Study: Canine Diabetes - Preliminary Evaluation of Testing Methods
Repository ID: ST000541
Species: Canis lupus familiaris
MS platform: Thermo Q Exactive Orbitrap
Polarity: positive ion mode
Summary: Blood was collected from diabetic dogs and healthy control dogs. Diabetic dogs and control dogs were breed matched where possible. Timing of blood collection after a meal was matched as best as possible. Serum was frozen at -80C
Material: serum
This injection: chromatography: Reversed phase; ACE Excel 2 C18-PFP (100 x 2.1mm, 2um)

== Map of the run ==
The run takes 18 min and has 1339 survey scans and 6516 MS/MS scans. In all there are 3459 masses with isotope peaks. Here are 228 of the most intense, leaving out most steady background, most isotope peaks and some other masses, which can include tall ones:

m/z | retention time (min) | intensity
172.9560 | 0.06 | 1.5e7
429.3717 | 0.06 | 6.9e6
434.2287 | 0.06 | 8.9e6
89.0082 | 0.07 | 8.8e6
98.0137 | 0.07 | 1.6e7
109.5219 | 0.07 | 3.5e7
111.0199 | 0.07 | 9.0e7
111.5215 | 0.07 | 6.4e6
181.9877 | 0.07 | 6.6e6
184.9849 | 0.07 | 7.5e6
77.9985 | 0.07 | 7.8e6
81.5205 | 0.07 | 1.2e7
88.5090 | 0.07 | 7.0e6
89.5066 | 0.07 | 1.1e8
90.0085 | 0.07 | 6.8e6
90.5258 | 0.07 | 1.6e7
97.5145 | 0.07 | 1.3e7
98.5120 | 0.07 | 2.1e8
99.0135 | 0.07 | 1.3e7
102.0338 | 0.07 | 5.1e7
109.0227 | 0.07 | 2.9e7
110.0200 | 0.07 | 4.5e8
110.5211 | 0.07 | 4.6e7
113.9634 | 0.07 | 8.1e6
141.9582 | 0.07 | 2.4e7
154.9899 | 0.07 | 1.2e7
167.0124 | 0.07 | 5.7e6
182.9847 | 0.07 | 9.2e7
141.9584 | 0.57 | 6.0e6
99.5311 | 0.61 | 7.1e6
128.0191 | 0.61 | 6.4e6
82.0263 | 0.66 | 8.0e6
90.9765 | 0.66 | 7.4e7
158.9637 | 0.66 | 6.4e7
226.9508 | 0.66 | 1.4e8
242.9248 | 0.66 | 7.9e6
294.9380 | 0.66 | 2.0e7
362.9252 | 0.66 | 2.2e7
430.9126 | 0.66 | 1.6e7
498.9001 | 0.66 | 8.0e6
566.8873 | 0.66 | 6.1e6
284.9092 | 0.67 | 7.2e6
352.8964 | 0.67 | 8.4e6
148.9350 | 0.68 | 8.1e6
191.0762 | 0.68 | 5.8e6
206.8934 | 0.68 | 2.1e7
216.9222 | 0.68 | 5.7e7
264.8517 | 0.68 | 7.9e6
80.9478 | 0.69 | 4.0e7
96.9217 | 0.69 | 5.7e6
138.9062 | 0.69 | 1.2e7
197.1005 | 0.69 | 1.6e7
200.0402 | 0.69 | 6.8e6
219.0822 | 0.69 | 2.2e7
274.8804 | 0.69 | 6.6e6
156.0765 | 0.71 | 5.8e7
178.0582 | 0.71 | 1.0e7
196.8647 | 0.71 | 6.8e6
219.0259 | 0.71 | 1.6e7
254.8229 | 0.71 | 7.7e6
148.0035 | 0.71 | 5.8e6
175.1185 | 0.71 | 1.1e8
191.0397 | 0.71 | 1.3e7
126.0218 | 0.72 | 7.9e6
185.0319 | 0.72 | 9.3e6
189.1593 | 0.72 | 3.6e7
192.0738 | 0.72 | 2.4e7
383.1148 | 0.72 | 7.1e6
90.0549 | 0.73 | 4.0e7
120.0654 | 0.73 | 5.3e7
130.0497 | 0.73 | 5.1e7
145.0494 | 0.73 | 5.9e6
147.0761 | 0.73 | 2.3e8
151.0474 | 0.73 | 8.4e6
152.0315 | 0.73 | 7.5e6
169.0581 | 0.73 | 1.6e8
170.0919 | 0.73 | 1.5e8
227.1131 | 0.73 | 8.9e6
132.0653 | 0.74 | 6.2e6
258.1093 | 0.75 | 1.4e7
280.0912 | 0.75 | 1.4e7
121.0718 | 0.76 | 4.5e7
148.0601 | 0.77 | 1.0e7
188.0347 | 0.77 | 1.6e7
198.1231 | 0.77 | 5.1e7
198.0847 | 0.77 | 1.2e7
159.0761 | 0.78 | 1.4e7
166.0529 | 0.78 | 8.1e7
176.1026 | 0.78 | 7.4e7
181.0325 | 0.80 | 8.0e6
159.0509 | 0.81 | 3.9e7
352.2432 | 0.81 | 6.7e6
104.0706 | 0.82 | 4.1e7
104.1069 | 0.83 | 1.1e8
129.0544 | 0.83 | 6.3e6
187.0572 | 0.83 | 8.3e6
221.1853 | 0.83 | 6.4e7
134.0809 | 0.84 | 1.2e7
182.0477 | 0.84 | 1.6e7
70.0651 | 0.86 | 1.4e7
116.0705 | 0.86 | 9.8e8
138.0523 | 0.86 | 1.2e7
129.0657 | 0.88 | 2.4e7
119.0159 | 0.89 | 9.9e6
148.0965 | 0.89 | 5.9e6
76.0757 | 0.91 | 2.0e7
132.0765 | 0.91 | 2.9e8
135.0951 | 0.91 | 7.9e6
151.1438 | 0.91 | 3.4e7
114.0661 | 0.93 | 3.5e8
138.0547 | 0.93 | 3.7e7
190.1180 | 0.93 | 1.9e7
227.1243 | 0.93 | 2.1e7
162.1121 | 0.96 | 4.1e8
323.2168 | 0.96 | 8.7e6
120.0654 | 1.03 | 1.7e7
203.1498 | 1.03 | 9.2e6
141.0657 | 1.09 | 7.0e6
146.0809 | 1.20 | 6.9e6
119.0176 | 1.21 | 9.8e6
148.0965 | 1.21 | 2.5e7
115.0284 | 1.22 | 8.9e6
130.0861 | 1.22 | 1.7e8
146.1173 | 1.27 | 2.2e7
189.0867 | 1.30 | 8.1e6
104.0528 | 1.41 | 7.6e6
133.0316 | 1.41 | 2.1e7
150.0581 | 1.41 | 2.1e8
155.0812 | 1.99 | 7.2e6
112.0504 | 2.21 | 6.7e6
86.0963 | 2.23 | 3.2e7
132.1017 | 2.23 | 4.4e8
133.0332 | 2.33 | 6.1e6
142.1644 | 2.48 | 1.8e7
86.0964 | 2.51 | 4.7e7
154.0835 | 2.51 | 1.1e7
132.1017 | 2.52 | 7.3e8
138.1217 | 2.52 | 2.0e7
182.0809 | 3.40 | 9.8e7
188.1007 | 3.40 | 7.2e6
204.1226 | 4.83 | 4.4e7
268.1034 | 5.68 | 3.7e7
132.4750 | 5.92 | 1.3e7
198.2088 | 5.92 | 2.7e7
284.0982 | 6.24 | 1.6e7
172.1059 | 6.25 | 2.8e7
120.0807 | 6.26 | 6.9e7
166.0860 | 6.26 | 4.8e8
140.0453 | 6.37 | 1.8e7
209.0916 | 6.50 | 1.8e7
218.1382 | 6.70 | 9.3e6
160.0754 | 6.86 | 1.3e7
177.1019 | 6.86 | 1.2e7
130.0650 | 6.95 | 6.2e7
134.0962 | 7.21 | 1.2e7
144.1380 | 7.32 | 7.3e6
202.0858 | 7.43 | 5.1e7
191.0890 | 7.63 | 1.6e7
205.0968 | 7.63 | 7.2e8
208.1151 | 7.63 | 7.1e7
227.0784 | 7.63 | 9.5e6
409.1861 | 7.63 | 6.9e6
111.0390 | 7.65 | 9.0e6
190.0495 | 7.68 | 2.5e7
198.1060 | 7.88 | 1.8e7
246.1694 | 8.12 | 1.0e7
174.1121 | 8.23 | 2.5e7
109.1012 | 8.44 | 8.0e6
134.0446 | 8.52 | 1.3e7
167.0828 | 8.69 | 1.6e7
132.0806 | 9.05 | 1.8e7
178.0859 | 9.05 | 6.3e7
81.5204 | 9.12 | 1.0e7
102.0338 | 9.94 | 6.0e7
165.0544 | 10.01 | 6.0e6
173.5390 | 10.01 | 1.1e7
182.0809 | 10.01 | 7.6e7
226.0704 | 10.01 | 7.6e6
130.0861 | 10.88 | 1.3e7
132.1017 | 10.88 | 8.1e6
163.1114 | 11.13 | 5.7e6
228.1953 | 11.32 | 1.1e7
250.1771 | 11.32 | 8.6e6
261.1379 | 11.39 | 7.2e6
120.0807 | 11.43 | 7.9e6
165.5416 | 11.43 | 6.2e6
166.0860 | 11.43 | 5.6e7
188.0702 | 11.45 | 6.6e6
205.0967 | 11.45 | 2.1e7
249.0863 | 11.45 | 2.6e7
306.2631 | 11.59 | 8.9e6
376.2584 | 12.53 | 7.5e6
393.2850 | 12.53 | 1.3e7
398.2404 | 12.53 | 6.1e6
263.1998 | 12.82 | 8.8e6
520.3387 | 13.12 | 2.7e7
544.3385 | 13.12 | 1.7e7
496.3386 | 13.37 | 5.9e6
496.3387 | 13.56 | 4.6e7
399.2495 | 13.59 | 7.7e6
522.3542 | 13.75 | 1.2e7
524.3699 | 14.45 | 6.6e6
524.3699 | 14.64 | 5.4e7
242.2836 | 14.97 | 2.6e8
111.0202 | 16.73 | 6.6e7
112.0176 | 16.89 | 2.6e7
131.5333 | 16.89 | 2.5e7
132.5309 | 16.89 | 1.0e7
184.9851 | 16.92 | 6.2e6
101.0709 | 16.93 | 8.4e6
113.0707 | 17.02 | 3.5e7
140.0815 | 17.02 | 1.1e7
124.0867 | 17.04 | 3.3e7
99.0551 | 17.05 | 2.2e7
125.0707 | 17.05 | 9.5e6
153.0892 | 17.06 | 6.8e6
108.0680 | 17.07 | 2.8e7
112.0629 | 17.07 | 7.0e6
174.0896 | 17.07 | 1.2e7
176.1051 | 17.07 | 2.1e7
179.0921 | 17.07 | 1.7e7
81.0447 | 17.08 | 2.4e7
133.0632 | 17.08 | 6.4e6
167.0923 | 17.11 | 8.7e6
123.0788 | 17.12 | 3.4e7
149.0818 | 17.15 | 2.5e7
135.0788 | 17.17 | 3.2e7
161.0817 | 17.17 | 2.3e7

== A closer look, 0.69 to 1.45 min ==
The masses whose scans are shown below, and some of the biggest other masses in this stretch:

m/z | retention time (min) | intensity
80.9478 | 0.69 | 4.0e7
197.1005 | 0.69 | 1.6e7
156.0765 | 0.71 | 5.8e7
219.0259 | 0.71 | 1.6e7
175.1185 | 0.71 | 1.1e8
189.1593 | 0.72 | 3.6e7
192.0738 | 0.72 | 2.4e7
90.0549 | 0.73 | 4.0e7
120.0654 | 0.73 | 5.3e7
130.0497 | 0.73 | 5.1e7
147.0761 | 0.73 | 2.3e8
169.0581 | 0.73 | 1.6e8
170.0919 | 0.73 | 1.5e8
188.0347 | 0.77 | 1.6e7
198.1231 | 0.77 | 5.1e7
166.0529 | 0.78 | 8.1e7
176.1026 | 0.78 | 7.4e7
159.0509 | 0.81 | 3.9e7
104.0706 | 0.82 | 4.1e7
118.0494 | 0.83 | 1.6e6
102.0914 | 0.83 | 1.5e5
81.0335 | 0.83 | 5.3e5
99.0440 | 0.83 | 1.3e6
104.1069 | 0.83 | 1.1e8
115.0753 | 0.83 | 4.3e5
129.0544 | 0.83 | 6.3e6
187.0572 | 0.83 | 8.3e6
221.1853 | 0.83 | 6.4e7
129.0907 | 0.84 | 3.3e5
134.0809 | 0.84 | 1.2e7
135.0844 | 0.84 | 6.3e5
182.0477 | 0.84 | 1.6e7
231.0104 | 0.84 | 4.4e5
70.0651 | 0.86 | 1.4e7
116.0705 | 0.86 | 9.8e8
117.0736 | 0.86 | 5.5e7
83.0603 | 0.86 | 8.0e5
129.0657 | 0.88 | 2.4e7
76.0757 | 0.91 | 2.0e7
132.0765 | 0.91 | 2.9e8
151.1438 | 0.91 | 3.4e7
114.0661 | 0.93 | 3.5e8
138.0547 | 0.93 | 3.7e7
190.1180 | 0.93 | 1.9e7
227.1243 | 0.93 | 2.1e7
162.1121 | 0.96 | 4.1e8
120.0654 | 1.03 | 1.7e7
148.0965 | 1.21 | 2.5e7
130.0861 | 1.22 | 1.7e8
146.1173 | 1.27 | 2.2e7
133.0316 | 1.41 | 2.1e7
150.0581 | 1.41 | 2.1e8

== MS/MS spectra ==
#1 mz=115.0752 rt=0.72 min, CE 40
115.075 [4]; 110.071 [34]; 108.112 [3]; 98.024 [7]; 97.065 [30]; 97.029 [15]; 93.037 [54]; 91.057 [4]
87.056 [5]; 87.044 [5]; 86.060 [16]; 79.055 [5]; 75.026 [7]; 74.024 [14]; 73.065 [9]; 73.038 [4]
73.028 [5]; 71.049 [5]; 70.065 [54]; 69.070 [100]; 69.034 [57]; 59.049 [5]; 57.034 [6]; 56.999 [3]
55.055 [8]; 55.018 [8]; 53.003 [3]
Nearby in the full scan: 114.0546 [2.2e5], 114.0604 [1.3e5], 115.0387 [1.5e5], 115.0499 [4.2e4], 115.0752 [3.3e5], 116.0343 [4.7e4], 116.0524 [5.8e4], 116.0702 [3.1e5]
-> Mass differences fit H2O to 97.065, CH2O2 to 69.070, C2H6O to 69.034.

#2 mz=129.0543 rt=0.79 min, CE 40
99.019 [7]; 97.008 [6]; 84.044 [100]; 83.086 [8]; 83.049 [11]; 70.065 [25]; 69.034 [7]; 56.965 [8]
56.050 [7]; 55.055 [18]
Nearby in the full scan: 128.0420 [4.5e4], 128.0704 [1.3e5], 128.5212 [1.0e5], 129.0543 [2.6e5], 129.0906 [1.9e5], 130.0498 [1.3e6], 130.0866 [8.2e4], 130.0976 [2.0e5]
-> No annotation. The spectrum may be mixed.

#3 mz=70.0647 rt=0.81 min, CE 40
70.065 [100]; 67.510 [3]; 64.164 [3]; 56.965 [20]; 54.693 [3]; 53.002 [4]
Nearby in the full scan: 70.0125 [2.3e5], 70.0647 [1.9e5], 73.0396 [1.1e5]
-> The ion is C4H8N+. Possibly formed in the source. The spectrum may be mixed.

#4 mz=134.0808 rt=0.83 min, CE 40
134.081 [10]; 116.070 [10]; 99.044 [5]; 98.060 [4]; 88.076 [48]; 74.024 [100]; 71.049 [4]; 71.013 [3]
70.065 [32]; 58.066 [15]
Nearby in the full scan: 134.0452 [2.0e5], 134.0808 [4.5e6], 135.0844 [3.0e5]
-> Tentatively 2-amino-4-hydroxypentanoic acid, CC(O)CC(N)C(=O)O (C5H11NO3, [M+H]+). Confidence 0.61.
Annotated peaks: 58.066 = C3H8N+; 70.065 = C4H8N+; 71.049 = C4H7O+; 74.024 = C2H4NO2+; 88.076 = C4H10NO+; 98.060 = C5H8NO+; 99.044 = C5H7O2+; 116.070 = C5H10NO2+; 134.081 = C5H12NO3+ (precursor)
Possible structures for C5H11NO3 [M+H]+ (probability): 2-amino-4-hydroxypentanoic acid, CC(O)CC(N)C(=O)O (0.61); CCC(O)C(N)C(=O)O (0.04); 2-Amino-4-hydroxy-3-methylbutanoic acid, CC(CO)C(N)C(=O)O (0.03); not listed (0.32)

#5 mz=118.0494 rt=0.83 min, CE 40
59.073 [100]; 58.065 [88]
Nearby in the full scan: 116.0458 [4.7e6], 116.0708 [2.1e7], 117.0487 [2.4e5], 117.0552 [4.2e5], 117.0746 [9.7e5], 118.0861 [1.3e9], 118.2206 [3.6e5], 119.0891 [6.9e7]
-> Tentative composition C4H8NO3+. Another ion of the same compound would help confirm this. The spectrum may be mixed.

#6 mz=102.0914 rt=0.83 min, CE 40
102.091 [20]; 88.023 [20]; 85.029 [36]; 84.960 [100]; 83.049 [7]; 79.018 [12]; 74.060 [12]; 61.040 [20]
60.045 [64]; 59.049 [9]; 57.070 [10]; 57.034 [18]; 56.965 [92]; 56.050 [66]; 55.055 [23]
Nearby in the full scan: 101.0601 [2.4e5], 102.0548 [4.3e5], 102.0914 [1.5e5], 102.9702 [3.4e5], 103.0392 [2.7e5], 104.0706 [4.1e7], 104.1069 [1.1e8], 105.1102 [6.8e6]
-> Tentative composition C5H12NO+. This spectrum alone may not be enough to confirm it. Some main peaks are unassigned, so the spectrum may be mixed. The spectrum may be mixed.

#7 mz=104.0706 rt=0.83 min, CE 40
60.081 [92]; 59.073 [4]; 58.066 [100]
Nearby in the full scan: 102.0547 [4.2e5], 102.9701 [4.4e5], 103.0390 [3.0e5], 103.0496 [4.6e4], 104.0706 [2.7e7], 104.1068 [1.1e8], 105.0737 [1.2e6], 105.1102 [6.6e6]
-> Ion C4H10NO2+, likely [M+H]+ of C4H9NO2; structure open. Confidence 0.74. The spectrum may be mixed.
Annotated peaks: 58.066 = C3H8N+; 60.081 = C3H10N+

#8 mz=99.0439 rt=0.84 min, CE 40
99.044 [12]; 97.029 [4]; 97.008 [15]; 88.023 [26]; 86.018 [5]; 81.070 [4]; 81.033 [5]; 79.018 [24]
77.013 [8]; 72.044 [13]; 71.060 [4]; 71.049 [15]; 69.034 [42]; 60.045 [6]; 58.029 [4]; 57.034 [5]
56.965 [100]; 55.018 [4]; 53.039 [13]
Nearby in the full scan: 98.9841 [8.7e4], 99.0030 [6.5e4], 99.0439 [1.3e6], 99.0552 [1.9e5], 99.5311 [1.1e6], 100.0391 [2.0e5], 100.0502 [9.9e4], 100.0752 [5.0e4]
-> Tentative composition C5H7O2+. Some main peaks are unassigned, so the spectrum may be mixed. The spectrum may be mixed.

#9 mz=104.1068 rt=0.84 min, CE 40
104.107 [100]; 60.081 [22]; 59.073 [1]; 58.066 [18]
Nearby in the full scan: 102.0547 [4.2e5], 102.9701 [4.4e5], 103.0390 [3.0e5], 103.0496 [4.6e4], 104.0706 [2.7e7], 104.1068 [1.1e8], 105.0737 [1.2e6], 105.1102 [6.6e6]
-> [M]+ of C5H14NO; a weak lead is Choline, C[N+](C)(C)CCO or something close to it. Confidence 0.66. Class: Organonitrogen compounds.
Annotated peaks: 58.066 = C3H8N+; 60.081 = C3H10N+; 104.107 = C5H14NO+ (precursor)
Possible structures for C5H14NO [M]+ (probability): Choline, C[N+](C)(C)CCO (0.46); not listed (0.54)

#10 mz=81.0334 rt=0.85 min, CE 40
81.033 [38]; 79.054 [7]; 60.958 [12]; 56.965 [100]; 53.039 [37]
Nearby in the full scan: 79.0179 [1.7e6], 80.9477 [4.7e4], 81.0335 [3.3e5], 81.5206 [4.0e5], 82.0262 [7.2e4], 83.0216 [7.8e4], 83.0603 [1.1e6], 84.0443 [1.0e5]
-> Tentative composition C5H5O+. A better scan would help confirm this. The spectrum may be mixed.

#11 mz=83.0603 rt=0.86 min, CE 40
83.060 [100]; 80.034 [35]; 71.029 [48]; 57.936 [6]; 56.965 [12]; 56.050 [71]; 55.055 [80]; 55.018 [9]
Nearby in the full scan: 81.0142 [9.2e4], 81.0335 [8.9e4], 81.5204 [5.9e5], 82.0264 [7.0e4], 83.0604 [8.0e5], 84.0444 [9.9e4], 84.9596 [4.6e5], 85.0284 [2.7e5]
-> Ion C4H7N2+, likely [M+H]+ of C4H6N2; structure open.

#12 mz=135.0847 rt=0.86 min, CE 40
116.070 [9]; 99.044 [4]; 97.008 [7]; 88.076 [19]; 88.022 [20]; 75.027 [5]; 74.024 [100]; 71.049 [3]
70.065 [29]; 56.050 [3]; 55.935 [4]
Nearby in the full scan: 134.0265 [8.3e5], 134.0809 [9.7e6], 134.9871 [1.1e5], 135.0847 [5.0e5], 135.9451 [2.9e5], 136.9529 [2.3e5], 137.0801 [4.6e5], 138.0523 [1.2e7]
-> Ion C5H12NO3+, likely [M+H]+ of C5H11NO3; structure open. The selected precursor is its M+1 isotope peak. Confidence 0.88.

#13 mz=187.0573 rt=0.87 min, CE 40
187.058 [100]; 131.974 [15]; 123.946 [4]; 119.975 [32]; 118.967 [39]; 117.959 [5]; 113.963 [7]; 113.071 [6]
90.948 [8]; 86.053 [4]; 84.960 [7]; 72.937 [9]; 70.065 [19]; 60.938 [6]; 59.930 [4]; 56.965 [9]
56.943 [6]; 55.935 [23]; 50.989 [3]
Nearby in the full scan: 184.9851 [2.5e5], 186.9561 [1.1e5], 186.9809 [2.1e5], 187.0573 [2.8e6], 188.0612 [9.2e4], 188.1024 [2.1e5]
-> Unassigned.

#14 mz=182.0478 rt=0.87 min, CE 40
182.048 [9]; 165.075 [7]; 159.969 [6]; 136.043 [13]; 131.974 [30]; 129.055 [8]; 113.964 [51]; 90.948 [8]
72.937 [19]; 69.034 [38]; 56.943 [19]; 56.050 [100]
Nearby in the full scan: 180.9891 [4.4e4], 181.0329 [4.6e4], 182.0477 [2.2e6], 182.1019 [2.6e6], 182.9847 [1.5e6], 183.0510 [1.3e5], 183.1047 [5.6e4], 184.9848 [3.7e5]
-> Tentatively methionine sulfone, CS(=O)(=O)CCC(N)C(=O)O (C5H11NO4S, [M+H]+). Confidence 0.65. The spectrum may be mixed.
Annotated peaks: 56.050 = C3H6N+; 69.034 = C4H5O+; 136.043 = C4H10NO2S+; 182.048 = C5H12NO4S+ (precursor)
Possible structures for C5H11NO4S [M+H]+ (probability): methionine sulfone, CS(=O)(=O)CCC(N)C(=O)O (0.65); not listed (0.35)

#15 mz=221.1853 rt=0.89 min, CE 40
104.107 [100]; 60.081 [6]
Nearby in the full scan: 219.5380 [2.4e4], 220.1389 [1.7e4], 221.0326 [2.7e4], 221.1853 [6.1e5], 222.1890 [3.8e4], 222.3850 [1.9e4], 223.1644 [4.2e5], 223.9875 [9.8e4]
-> Ranked ion formulas (unconfirmed): C10H25N2O3+ 0.82. Under C10H25N2O3+: fragment formulas: 104.107 C5H14NO+, 60.081 C3H10N+.

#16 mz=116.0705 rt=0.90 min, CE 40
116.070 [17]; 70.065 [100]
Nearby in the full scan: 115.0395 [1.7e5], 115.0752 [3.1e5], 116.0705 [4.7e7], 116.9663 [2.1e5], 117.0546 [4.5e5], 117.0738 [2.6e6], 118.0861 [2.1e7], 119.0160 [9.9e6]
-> Elutes with scan 4, and the two masses fit one molecule, C5H11NO3, as [M+H]+ there and [M+H-H2O]+ here. Going by this scan only: Proline, O=C(O)C1CCCN1; C5H9NO2, [M+H]+. No standard was run. Confidence 0.92. Class: Carboxylic acids and derivatives.
Annotated peaks: 70.065 = C4H8N+ pyrrolinium (proline/pyrrolidine immonium); 116.070 = C5H10NO2+ (precursor)
Possible structures for C5H9NO2 [M+H]+ (probability): Proline, O=C(O)C1CCCN1 (0.92); not listed (0.08)

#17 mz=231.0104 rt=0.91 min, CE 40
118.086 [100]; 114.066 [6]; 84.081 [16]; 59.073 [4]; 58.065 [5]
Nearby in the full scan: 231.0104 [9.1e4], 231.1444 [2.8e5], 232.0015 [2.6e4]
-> No annotation. The spectrum may be mixed.

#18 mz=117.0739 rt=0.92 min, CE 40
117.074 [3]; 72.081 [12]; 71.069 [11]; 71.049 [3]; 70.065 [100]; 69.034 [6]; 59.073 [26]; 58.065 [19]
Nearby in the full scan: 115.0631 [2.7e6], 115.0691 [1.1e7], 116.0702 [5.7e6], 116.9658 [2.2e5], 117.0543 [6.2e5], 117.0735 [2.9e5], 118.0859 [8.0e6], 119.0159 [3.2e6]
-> Likely Proline, O=C(O)C1CCCN1 (C5H9NO2, [M+H]+). The selected precursor is its M+1 isotope peak. Confidence 0.86. The spectrum may be mixed.

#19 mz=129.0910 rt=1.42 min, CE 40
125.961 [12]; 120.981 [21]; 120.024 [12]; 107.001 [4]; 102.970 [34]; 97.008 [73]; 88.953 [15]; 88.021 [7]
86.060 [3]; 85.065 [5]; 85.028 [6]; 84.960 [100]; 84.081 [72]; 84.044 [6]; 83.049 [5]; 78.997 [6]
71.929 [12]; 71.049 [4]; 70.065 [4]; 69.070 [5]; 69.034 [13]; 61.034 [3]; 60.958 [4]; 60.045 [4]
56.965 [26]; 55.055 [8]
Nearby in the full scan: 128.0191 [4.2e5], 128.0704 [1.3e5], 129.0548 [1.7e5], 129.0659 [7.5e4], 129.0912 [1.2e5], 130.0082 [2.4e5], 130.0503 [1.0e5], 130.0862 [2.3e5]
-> Unassigned. The spectrum may be mixed.

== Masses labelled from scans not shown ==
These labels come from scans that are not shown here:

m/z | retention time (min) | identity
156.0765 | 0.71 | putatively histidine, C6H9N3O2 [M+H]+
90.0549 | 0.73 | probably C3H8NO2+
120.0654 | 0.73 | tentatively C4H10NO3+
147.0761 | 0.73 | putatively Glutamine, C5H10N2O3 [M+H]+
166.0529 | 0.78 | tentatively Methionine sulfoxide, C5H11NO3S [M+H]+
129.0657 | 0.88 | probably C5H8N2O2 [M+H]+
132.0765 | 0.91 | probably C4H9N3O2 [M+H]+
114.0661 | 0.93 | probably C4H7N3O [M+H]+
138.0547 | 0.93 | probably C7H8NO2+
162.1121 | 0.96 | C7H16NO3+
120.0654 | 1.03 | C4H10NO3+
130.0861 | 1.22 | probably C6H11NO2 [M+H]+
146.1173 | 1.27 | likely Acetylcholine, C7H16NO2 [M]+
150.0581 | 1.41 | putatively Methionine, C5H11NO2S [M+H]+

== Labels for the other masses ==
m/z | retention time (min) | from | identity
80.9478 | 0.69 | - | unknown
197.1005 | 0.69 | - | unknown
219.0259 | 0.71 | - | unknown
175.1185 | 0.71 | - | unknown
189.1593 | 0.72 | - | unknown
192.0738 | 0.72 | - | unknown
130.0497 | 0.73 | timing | probably [M+H-NH3]+ of the molecule that gives 147.0761 (putatively Glutamine)
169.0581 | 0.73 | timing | probably [M+Na]+ of the molecule that gives 147.0761 (putatively Glutamine)
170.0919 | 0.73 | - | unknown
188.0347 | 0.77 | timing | probably [M+Na]+ of the molecule that gives 166.0529 (tentatively Methionine sulfoxide)
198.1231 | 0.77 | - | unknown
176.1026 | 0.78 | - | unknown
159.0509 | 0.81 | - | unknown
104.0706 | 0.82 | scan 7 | probably C4H9NO2 [M+H]+ (the spectrum may be mixed)
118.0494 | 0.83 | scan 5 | tentatively C4H8NO3+ (the spectrum may be mixed)
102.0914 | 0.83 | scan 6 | tentatively C5H12NO+ (the spectrum may be mixed)
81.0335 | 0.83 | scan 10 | tentatively C5H5O+ (the spectrum may be mixed)
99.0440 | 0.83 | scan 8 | tentatively C5H7O2+ (the spectrum may be mixed)
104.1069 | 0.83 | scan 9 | tentatively Choline or an isomer, C5H14NO [M]+
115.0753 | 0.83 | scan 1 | unknown
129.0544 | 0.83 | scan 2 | unknown
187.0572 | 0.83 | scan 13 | unknown
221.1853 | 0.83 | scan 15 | unknown
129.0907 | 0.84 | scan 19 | unknown
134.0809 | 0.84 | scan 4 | tentatively 2-amino-4-hydroxypentanoic acid, C5H11NO3 [M+H]+
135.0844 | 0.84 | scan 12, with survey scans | probably an isotope peak of 134.0809
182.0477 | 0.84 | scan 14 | tentatively methionine sulfone, C5H11NO4S [M+H]+ (the spectrum may be mixed)
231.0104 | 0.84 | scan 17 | unknown
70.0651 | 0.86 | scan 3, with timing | C4H8N+, probably an in-source fragment of the molecule that gives 116.0705 (Proline)
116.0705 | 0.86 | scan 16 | Proline, C5H9NO2 [M+H]+
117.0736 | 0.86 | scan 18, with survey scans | probably an isotope peak of 116.0705
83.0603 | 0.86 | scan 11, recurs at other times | probably C4H6N2 [M+H]+ (perhaps background, or a peak's tail)
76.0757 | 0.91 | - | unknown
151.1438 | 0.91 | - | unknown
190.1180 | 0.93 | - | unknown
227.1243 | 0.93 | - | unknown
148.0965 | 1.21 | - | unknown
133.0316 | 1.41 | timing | probably [M+H-NH3]+ of the molecule that gives 150.0581 (putatively Methionine)

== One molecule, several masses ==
- At 0.73 min, 3 masses probably come from one molecule, putatively Glutamine (C5H10N2O3): 147.0761 [M+H]+, 169.0581 [M+Na]+ and 130.0497 [M+H-NH3]+.
- At 0.78 min, 2 masses probably come from one molecule, tentatively Methionine sulfoxide (C5H11NO3S): 166.0529 [M+H]+ and 188.0347 [M+Na]+.
- At 0.86 min, 2 masses probably come from one molecule, Proline (C5H9NO2): 116.0705 [M+H]+ and 70.0651 fragment.
- At 1.41 min, 2 masses probably come from one molecule, putatively Methionine (C5H11NO2S): 150.0581 [M+H]+ and 133.0316 [M+H-NH3]+.